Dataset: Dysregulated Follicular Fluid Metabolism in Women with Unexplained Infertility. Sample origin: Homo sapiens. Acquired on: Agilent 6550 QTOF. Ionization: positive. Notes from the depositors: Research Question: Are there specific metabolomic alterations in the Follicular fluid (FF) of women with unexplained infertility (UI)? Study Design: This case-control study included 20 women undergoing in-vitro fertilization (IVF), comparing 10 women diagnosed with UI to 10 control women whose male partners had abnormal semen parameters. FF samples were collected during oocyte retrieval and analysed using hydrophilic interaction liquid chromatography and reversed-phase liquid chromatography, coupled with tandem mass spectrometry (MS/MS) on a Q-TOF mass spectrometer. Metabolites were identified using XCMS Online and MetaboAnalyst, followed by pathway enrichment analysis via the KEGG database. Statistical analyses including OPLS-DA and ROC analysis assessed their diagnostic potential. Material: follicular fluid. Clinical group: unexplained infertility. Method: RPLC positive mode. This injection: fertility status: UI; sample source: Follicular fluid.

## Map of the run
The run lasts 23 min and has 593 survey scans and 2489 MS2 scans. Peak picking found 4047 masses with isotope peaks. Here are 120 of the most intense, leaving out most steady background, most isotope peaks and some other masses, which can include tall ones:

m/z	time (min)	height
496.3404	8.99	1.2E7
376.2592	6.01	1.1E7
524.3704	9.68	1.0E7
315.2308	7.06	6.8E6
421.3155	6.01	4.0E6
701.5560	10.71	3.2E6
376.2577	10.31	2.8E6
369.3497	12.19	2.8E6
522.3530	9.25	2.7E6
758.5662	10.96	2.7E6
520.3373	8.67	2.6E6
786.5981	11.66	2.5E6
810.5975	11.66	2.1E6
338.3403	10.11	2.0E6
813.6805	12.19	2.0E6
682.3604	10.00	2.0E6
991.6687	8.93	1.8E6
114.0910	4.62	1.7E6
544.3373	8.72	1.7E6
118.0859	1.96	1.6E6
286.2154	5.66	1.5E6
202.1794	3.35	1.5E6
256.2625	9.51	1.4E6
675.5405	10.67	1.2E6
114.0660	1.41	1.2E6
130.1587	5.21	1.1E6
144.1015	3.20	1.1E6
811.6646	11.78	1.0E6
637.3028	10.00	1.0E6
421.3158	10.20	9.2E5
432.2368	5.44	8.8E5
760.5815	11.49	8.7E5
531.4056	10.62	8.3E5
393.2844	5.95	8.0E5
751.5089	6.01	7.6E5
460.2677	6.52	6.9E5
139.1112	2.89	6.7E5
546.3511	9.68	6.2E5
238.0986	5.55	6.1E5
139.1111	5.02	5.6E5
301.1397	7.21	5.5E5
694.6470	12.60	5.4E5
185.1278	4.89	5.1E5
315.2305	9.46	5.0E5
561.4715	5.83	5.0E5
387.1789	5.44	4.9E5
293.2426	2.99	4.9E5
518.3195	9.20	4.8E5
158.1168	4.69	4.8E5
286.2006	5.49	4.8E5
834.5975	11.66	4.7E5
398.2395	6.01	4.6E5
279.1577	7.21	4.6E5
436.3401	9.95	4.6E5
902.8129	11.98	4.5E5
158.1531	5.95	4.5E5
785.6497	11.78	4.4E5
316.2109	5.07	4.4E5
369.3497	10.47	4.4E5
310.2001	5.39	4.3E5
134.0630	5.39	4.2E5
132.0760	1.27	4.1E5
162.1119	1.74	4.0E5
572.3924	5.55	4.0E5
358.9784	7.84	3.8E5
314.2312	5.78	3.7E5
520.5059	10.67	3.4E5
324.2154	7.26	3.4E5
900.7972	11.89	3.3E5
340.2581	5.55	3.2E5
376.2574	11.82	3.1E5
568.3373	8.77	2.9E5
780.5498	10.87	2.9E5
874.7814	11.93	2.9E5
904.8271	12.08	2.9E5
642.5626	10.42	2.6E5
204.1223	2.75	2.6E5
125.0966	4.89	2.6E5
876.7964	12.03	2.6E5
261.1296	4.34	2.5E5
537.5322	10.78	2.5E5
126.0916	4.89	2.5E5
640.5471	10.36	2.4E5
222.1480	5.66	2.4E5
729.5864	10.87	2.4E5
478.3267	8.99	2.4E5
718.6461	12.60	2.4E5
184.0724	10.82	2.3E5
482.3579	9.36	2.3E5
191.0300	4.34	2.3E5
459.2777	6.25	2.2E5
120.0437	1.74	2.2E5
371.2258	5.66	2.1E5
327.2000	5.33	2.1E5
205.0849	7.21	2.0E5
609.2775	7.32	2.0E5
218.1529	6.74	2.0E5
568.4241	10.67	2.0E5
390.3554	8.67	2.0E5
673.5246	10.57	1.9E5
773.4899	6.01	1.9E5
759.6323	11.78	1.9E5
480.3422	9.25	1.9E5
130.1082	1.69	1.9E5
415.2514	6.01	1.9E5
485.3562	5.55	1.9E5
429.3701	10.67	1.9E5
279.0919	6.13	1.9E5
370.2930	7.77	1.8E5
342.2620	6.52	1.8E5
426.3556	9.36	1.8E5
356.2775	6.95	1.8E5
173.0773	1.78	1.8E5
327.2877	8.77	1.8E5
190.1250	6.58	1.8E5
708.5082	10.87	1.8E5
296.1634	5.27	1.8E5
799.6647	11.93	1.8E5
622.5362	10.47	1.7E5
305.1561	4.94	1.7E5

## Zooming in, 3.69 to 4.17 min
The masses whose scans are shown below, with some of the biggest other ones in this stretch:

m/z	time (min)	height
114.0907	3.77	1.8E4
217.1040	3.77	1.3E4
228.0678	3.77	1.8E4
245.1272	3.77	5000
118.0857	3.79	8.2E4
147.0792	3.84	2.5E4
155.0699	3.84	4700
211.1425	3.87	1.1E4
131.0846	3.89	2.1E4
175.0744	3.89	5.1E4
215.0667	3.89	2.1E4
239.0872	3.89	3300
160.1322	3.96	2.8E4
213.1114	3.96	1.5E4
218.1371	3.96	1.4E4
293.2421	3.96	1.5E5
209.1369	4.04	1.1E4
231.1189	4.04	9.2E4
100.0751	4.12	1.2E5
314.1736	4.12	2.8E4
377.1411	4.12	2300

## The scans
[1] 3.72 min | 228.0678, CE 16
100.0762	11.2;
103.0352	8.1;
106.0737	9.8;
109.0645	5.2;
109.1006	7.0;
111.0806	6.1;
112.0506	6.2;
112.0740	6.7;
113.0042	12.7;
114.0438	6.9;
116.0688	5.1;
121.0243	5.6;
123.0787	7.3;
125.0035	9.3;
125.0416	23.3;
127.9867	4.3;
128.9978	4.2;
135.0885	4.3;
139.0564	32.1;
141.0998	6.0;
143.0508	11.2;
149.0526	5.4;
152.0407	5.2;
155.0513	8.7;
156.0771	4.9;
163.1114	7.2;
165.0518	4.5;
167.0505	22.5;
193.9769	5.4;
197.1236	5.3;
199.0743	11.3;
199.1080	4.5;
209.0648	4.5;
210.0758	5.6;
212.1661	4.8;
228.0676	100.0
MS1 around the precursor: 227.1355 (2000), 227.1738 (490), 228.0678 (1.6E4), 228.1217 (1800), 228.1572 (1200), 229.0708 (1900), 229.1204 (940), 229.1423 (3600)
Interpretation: Low-mass fragments fit 111.0806 C7H11O+, 109.1006 C8H13+, 109.0645 C7H9O+. No confident formula. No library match.

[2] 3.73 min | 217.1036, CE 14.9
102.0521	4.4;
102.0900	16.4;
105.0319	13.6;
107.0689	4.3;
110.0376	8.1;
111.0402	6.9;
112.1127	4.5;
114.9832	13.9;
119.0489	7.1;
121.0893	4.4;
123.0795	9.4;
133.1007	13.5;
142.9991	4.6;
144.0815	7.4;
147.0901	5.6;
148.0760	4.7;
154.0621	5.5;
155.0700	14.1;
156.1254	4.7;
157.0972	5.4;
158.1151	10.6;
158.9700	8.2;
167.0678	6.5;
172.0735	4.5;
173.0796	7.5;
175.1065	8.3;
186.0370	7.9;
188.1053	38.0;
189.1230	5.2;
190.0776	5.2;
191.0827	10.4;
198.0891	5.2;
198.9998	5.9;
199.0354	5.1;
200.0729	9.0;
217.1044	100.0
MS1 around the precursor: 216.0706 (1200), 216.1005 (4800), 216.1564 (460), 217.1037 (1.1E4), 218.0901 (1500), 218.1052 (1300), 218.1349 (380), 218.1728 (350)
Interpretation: Low-mass fragments fit 147.0901 C9H11N2+, 133.1007 C10H13+, 107.0689 C4H11O3+. No confident formula. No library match.

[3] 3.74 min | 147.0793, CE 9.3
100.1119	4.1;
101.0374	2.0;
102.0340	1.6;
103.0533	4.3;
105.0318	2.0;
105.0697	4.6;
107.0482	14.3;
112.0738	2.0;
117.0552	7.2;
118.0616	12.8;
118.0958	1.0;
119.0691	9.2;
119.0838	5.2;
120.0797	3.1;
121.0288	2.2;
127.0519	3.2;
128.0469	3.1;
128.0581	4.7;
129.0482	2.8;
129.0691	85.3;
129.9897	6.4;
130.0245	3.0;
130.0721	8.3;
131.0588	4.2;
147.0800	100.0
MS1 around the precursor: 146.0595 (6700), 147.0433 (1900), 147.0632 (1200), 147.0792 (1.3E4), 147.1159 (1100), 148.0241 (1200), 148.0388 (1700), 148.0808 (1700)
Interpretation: C10H11O+; most likely C10H10O as [M+H]+. No structure assigned.
Peak formulas, by exact mass:
147.0800 precursor
129.0691 C10H9+
119.0838 C9H11+
107.0482 C7H7O+
105.0697 C8H9+
103.0533 C8H7+
Possible structures for C10H10O [M+H]+ (probability):
11% 3-(4-Methylphenyl)-2-propenal, Cc1ccc(C=CC=O)cc1
4% 1-Tetralone, O=C1CCCc2ccccc21
3% 4-Phenyl-3-buten-2-one, CC(=O)C=Cc1ccccc1
82% none of these

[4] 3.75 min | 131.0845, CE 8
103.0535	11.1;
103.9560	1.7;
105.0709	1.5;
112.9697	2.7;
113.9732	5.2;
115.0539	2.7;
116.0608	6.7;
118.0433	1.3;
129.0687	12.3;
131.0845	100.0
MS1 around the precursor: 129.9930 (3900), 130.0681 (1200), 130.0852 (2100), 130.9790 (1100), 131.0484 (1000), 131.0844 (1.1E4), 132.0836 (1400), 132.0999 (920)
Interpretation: Ion formula probably C10H11+.

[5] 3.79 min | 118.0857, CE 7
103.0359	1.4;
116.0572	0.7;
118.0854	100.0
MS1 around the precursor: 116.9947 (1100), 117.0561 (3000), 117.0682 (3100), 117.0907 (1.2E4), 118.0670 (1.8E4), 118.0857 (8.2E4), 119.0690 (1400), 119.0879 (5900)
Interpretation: The ion is C5H12NO2+. A better scan would help confirm this.

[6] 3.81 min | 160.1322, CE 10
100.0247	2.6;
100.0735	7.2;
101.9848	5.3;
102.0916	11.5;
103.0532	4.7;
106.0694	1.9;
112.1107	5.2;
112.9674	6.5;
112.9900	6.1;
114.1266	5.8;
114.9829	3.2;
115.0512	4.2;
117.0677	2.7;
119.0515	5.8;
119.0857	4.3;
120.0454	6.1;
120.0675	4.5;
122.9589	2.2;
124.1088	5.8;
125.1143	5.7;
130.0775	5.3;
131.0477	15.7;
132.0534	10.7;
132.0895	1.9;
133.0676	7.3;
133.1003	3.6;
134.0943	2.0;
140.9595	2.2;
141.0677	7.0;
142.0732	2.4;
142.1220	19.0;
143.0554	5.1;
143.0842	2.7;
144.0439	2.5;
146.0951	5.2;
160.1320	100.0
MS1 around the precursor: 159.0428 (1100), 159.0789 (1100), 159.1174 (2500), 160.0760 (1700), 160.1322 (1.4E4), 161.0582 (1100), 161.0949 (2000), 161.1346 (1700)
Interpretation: The ion is C8H18NO2+. Possibly formed in the source.

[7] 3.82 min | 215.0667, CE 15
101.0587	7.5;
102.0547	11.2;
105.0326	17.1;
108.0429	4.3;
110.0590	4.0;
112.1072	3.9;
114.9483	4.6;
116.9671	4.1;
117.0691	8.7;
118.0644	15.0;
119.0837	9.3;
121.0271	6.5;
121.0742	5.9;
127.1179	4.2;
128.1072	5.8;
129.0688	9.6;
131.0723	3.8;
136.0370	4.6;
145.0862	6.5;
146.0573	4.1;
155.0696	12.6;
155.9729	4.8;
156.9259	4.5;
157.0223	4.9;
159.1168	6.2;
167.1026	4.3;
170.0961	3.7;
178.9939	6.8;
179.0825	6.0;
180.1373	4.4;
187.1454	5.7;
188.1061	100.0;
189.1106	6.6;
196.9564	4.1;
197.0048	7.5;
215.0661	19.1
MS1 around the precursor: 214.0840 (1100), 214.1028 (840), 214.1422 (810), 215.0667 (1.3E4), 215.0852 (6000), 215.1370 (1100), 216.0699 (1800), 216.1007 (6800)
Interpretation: The ion is C11H12NaO3+. This ion alone may not settle the call.

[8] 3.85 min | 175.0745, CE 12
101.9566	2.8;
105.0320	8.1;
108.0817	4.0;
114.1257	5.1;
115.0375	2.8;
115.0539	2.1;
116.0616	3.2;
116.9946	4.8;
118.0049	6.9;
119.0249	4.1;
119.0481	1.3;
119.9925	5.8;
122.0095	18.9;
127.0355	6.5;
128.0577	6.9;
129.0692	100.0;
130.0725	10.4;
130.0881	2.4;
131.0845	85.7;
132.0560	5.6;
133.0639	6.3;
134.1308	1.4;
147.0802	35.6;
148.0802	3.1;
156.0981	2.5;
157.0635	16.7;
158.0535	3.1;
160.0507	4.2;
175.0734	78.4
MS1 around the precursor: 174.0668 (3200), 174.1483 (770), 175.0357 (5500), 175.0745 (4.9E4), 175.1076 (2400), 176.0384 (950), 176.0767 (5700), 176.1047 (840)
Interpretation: C11H11O2+; most likely C11H10O2 as [M+H]+. No structure assigned.
Peak formulas, by exact mass:
175.0734 precursor
157.0635 C11H9O+
147.0802 C10H11O+
133.0639 C9H9O+
131.0845 C10H11+
129.0692 C10H9+
105.0320 C7H5O+

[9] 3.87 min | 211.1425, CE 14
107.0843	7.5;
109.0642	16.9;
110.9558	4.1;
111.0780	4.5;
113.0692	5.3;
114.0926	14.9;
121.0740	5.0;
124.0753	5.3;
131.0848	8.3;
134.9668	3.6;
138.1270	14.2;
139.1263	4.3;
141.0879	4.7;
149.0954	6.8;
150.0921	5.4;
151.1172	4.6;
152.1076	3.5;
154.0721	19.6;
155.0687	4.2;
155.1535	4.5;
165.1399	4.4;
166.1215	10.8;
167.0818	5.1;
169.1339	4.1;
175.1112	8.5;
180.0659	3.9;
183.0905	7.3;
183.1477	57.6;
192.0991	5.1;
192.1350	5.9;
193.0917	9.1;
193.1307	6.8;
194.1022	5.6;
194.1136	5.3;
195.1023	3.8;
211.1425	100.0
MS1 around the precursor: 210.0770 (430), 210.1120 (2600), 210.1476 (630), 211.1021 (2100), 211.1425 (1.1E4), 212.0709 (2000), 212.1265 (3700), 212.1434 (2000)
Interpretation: C11H19N2O2+; most likely C11H18N2O2 as [M+H]+. No structure assigned.
Peak formulas, by exact mass:
211.1425 precursor
183.1477 C10H19N2O+
166.1215 C10H16NO+
155.1535 C9H19N2+
154.0721 C7H10N2O2+•
149.0954 C10H13O+
138.1270 C9H16N+
131.0848 C10H11+
124.0753 C7H10NO+
109.0642 C7H9O+
107.0843 C8H11+
Possible structures for C11H18N2O2 [M+H]+ (probability):
44% Cyclo(proline-leucine), CC(C)CC1NC(=O)C2CCCN2C1=O
6% CC(C)CC1C(=O)NC2CCCC(=O)N21
50% none of these

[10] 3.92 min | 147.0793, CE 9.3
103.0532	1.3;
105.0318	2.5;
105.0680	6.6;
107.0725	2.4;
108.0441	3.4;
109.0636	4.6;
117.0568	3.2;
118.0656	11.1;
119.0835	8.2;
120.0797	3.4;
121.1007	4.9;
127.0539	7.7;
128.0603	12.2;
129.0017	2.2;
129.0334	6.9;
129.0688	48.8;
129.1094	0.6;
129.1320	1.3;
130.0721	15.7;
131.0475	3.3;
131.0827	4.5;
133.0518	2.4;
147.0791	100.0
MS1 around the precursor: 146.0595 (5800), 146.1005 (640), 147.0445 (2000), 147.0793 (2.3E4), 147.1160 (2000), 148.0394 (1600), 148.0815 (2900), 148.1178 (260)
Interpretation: C10H11O+; most likely C10H10O as [M+H]+. No structure assigned.

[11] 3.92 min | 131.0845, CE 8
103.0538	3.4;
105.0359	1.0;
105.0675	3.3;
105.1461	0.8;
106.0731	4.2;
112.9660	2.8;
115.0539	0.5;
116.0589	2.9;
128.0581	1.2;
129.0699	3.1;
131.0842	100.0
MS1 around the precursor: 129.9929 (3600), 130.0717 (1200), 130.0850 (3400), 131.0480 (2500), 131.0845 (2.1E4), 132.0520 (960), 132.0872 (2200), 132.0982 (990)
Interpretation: Appears at about the same time as scan 8, which has this ion among its fragments, so it may be a piece formed before the scan. Going by this scan only: Ion formula probably C10H11+. A better scan would help confirm this.

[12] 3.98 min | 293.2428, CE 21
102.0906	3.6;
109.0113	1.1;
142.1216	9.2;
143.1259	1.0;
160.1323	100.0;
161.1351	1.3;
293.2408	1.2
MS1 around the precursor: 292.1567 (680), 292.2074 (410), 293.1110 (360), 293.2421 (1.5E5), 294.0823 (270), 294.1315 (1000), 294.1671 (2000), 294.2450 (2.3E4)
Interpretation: Tentatively Edetol, CC(O)CN(CCN(CC(C)O)CC(C)O)CC(C)O (C14H32N2O4, [M+H]+). Class: Organonitrogen compounds.
Peak formulas, by exact mass:
293.2408 precursor
160.1323 C8H18NO2+
142.1216 C8H16NO+
Possible structures for C14H32N2O4 [M+H]+ (probability):
53% Edetol, CC(O)CN(CCN(CC(C)O)CC(C)O)CC(C)O
47% none of these

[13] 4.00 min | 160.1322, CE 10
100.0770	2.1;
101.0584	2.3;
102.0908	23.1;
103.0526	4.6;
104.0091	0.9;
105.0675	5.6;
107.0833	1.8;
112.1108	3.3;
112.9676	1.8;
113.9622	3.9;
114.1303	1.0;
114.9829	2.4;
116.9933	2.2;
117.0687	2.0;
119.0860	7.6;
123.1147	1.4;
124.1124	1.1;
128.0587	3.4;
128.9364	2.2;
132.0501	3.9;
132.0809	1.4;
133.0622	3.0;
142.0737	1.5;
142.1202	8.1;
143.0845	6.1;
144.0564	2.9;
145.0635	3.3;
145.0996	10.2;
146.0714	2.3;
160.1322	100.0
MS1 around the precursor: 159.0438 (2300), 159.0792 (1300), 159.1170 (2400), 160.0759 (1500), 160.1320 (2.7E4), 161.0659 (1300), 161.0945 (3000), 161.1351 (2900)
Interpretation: Elutes with scan 12, which has this ion among its fragments, so it may be a piece broken off in the ion source. Going by this scan only: The ion is C8H18NO2+. Possibly formed in the source.

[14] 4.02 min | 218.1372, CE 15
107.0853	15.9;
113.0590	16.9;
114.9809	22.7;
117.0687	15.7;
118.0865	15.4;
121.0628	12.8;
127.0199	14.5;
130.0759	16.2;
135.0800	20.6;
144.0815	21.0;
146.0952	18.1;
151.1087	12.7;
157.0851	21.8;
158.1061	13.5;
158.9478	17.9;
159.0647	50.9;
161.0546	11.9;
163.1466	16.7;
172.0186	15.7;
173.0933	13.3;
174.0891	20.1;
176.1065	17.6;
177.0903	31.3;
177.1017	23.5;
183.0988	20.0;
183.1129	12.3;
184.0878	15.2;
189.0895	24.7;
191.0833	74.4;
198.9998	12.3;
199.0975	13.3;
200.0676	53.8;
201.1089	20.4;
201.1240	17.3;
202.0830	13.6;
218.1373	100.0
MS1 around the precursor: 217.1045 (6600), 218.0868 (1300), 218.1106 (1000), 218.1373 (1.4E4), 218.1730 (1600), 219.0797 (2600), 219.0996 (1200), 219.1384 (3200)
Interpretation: The ion is C10H20NO4+. A better scan would help confirm this. Much of the strong signal is not assigned to this ion.

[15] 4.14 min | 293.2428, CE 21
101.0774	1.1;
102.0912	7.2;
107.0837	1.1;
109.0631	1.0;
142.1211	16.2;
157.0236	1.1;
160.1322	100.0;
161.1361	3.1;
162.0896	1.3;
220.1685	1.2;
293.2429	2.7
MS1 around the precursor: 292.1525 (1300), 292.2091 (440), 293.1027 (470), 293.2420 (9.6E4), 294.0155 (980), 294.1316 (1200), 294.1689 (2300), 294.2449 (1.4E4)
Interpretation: Tentatively Edetol, CC(O)CN(CCN(CC(C)O)CC(C)O)CC(C)O (C14H32N2O4, [M+H]+). Class: Organonitrogen compounds.
Peak formulas, by exact mass:
293.2429 precursor
160.1322 C8H18NO2+
142.1211 C8H16NO+
102.0912 C5H12NO+
Possible structures for C14H32N2O4 [M+H]+ (probability):
53% Edetol, CC(O)CN(CCN(CC(C)O)CC(C)O)CC(C)O
47% none of these

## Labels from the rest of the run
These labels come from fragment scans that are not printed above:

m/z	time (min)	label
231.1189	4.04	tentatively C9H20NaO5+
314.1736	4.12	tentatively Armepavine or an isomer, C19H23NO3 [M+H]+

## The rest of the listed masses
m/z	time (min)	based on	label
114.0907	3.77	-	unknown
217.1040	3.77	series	likely an ethoxylated polymer, in a series 44.026 Da apart in neutral mass
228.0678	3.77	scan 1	unknown
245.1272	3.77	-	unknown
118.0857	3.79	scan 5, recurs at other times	probably C5H12NO2+ (perhaps background, or a peak's tail)
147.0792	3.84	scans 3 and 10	probably C10H10O [M+H]+
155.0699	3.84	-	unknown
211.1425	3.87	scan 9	probably C11H18N2O2 [M+H]+
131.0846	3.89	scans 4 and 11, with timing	C10H11+, probably an in-source fragment of the molecule that gives 175.0744 (C11H10O2)
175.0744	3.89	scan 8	probably C11H10O2 [M+H]+
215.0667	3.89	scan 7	probably C11H12NaO3+
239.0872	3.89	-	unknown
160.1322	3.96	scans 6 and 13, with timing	C8H18NO2+, probably an in-source fragment of the molecule that gives 293.2421 (tentatively Edetol), usually a lab contaminant
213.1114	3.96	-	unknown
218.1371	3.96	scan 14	probably C10H20NO4+ (the spectrum may be mixed)
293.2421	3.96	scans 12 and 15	tentatively Edetol, C14H32N2O4 [M+H]+, usually a lab contaminant
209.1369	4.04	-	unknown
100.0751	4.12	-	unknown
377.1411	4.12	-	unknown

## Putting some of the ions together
- At 3.89 min, 2 masses probably come from one molecule, C11H10O2: 175.0744 [M+H]+ and 131.0846 fragment.
- At 3.96 min, 2 masses probably come from one molecule, tentatively Edetol (C14H32N2O4), usually a lab contaminant: 293.2421 [M+H]+ and 160.1322 fragment.